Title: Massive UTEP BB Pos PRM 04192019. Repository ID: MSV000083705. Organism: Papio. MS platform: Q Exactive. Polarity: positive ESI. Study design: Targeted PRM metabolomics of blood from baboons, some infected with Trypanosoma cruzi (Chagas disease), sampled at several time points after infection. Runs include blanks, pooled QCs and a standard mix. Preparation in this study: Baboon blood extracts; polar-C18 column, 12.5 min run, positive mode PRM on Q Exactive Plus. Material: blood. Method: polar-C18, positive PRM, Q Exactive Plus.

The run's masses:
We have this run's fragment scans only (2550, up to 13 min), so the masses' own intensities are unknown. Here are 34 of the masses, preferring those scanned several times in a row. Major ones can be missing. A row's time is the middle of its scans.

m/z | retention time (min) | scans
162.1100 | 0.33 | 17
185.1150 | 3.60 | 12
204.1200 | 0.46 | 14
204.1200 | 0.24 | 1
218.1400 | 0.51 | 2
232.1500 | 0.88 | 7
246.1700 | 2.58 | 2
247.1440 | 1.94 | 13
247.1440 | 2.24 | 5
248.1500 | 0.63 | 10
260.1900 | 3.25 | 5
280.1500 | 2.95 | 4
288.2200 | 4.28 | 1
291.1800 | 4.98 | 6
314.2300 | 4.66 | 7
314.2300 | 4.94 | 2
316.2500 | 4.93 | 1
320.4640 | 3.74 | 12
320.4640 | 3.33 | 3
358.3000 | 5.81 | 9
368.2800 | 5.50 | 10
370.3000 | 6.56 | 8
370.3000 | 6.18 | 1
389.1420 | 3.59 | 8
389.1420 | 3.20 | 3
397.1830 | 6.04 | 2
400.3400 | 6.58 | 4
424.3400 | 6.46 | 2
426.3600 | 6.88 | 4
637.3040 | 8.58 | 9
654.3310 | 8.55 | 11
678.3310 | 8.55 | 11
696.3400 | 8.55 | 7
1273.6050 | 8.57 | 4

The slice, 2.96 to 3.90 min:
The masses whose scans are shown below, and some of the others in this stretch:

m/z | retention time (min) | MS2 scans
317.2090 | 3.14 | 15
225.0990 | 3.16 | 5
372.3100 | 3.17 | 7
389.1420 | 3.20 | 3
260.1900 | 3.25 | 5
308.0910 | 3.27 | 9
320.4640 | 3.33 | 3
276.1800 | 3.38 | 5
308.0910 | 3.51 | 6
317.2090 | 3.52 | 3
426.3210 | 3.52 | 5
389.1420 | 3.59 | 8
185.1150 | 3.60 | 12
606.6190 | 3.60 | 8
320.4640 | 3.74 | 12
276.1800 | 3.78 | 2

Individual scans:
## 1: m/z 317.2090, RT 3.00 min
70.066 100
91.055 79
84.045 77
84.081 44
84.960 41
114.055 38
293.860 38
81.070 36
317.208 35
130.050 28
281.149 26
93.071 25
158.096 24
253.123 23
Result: Small ions: 93.071 C7H9+, 91.055 C7H7+, 84.081 C5H10N+, 84.045 C4H6NO+, 81.070 C6H9+, 70.066 C4H8N+. No formula scored well. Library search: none.

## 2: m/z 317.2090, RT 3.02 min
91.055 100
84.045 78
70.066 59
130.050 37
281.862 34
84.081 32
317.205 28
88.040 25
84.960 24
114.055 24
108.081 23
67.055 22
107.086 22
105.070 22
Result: Small ions: 130.050 C5H8NO3+, 114.055 C5H8NO2+, 108.081 C7H10N+, 107.086 C8H11+, 105.070 C8H9+, 91.055 C7H7+, 88.040 C3H6NO2+, 84.081 C5H10N+, 84.045 C4H6NO+, 70.066 C4H8N+, 67.055 C5H7+. No formula scored well. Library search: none.

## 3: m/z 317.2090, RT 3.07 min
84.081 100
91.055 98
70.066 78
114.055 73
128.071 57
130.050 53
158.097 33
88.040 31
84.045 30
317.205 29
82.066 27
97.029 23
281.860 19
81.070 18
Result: Small ions: 114.055 C5H8NO2+, 91.055 C7H7+, 88.040 C3H6NO2+, 84.081 C5H10N+, 84.045 C4H6NO+, 82.066 C5H8N+, 81.070 C6H9+, 70.066 C4H8N+. No formula scored well. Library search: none.

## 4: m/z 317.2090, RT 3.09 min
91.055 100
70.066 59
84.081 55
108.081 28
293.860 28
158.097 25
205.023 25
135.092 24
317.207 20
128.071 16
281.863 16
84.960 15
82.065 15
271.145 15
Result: Small ions: 108.081 C7H10N+, 91.055 C7H7+, 84.081 C5H10N+, 82.065 C5H8N+, 70.066 C4H8N+. No formula scored well. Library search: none.

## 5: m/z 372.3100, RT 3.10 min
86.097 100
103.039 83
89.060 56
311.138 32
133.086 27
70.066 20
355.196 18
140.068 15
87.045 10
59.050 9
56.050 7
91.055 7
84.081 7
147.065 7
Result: Ion formula probably C21H42NO4+. This scan alone may not settle the call.
Peaks: 56.050: C3H6N+; 59.050: C3H7O+; 70.066: C4H8N+; 84.081: C5H10N+; 86.097: C5H12N+; 87.045: C4H7O2+; 91.055: C7H7+; 103.039: C4H7O3+; 147.065: C6H11O4+

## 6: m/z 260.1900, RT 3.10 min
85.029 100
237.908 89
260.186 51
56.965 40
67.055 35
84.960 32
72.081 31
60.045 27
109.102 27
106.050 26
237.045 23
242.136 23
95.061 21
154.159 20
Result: Small ions: 154.159 C10H20N+, 109.102 C8H13+, 72.081 C4H10N+, 67.055 C5H7+, 60.045 C2H6NO+. No formula scored well. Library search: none.

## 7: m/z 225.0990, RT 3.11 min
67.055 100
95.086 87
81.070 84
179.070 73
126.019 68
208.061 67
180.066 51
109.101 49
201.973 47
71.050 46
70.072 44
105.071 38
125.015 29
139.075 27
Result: Small ions: 109.101 C8H13+, 105.071 C8H9+, 95.086 C7H11+, 81.070 C6H9+, 67.055 C5H7+. Ranked ion formulas (unconfirmed): C9H13N4O3+ 0.29. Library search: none.

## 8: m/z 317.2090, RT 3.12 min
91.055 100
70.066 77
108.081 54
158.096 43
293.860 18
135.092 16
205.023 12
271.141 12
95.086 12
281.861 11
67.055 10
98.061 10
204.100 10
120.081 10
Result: Small ions: 108.081 C7H10N+, 95.086 C7H11+, 91.055 C7H7+, 70.066 C4H8N+, 67.055 C5H7+. No formula scored well. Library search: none.

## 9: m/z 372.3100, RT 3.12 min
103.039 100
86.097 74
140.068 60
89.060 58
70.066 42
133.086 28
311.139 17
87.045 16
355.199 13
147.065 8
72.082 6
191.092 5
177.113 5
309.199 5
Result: Ion formula probably C21H42NO4+. This scan alone may not settle the call.
Peaks: 70.066: C4H8N+; 72.082: C4H10N+; 86.097: C5H12N+; 87.045: C4H7O2+; 103.039: C4H7O3+; 147.065: C6H11O4+

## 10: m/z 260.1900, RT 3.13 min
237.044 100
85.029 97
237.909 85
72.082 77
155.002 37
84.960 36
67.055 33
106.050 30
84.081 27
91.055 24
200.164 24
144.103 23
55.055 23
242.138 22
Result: Small ions: 84.081 C5H10N+, 72.082 C4H10N+, 67.055 C5H7+, 55.055 C4H7+. No formula scored well. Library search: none.

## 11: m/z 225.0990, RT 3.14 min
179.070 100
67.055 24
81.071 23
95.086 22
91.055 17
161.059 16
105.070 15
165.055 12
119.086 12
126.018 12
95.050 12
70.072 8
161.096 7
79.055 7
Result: Likely calcium adduct ion: CaC5H19N3O4+.

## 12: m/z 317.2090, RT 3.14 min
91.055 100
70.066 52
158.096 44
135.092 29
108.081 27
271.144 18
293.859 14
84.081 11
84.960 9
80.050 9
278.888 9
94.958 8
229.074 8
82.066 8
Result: Small ions: 108.081 C7H10N+, 91.055 C7H7+, 84.081 C5H10N+, 82.066 C5H8N+, 80.050 C5H6N+, 70.066 C4H8N+. No formula scored well. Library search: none.

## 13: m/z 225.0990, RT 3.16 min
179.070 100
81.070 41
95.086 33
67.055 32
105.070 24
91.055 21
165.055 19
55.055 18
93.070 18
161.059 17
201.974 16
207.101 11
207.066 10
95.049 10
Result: Likely calcium adduct ion: CaC5H19N3O4+.

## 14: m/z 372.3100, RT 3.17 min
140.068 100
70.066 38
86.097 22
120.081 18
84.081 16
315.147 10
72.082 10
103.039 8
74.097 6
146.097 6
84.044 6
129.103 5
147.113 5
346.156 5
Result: Ion formula probably C21H42NO4+. This scan alone may not settle the call.

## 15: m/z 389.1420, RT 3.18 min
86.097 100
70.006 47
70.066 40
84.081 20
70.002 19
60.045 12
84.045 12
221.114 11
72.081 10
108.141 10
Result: Small ions: 86.097 C5H12N+, 84.081 C5H10N+, 84.045 C4H6NO+, 72.081 C4H10N+, 70.066 C4H8N+, 60.045 C2H6NO+. No formula scored well. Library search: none.

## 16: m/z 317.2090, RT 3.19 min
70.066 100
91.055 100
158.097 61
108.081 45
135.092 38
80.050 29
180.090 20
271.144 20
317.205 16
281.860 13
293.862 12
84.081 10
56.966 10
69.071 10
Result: Small ions: 108.081 C7H10N+, 91.055 C7H7+, 84.081 C5H10N+, 80.050 C5H6N+, 70.066 C4H8N+, 69.071 C5H9+. No formula scored well. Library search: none.

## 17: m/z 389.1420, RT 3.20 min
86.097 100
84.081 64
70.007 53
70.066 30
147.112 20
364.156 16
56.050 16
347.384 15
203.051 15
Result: Small ions: 147.112 C6H15N2O2+, 86.097 C5H12N+, 84.081 C5H10N+, 70.066 C4H8N+, 56.050 C3H6N+. No formula scored well. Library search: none.

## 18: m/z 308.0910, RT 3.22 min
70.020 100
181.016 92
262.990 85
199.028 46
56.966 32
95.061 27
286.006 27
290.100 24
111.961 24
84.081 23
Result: Ion formula probably C17H11N5Na+. This scan alone may not settle the call.

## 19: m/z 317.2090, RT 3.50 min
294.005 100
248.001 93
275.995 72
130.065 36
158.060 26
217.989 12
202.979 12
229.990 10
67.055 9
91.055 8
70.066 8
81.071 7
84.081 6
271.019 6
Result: Small ions: 91.055 C7H7+, 84.081 C5H10N+, 81.071 C6H9+, 70.066 C4H8N+, 67.055 C5H7+. No formula scored well. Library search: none.

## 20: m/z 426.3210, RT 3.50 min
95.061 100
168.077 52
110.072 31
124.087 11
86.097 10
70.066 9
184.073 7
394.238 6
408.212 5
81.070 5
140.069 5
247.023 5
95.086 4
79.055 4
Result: Small ions: 95.061 C5H7N2+, 86.097 C5H12N+, 70.066 C4H8N+. No formula scored well. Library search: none.

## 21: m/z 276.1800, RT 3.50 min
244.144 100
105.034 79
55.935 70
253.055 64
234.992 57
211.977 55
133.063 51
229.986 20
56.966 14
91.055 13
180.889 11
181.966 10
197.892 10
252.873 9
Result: Small ions: 91.055 C7H7+. No formula scored well. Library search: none.

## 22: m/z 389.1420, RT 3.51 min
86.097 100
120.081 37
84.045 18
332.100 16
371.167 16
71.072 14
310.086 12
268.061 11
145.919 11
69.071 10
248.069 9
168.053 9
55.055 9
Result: Small ions: 120.081 C8H10N+, 86.097 C5H12N+, 84.045 C4H6NO+, 69.071 C5H9+, 55.055 C4H7+. No formula scored well. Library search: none.

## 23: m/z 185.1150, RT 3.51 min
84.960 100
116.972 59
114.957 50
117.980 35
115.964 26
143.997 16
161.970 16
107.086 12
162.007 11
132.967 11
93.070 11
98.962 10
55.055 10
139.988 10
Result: Likely inorganic or metal-containing ion. This scan alone may not settle the call.

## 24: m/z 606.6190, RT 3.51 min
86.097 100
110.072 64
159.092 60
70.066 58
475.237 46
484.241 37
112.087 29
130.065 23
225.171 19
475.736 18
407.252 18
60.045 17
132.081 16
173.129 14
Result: Small ions: 132.081 C9H10N+, 86.097 C5H12N+, 70.066 C4H8N+, 60.045 C2H6NO+. No formula scored well. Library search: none.

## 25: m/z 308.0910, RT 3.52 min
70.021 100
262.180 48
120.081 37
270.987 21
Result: Ion formula probably C17H11N5Na+. This scan alone may not settle the call.

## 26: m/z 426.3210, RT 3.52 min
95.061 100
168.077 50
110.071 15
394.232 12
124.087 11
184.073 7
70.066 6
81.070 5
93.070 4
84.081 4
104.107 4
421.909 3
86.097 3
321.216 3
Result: Small ions: 95.061 C5H7N2+, 70.066 C4H8N+. No formula scored well. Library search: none.

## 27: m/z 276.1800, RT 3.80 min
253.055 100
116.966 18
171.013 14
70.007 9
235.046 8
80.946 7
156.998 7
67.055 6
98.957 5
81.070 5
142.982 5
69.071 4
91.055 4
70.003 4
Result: Ion formula probably C13H26NO5+. This spectrum alone may not be enough to confirm it. Some main peaks are unassigned, so the spectrum may be mixed.

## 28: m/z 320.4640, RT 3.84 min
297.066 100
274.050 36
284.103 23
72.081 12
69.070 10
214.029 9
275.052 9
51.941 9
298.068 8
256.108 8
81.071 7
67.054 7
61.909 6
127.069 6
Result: Small ions: 81.071 C6H9+, 72.081 C4H10N+, 69.070 C5H9+, 67.054 C5H7+. No formula scored well. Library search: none.

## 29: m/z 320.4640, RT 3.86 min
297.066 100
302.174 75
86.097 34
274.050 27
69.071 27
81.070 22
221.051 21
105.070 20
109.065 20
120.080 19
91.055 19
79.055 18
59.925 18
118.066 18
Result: Small ions: 118.066 C8H8N+, 105.070 C8H9+, 91.055 C7H7+, 86.097 C5H12N+, 81.070 C6H9+, 79.055 C6H7+, 69.071 C5H9+. No formula scored well. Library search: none.

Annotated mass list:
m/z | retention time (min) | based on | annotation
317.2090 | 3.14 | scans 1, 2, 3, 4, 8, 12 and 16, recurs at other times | not assigned (perhaps background, or a peak's tail)
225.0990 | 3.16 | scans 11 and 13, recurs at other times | probably a calcium adduct ion (perhaps background, or a peak's tail)
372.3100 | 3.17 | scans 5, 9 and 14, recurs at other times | tentatively C21H42NO4+ (perhaps background, or a peak's tail)
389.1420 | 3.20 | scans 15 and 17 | not assigned
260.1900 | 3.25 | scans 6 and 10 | not assigned
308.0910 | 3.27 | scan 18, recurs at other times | tentatively C17H11N5Na+ (perhaps background, or a peak's tail)
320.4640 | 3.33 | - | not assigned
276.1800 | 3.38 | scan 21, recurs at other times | not assigned (perhaps background, or a peak's tail)
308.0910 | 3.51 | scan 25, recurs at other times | tentatively C17H11N5Na+ (perhaps background, or a peak's tail)
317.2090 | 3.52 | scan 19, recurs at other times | not assigned (perhaps background, or a peak's tail)
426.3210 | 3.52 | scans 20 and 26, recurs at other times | not assigned (perhaps background, or a peak's tail)
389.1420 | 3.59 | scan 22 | not assigned
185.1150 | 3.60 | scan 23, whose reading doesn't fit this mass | not assigned
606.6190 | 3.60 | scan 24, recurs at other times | not assigned (perhaps background, or a peak's tail)
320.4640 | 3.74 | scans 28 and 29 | not assigned
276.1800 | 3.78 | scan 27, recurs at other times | tentatively C13H26NO5+ (the spectrum may be mixed) (perhaps background, or a peak's tail)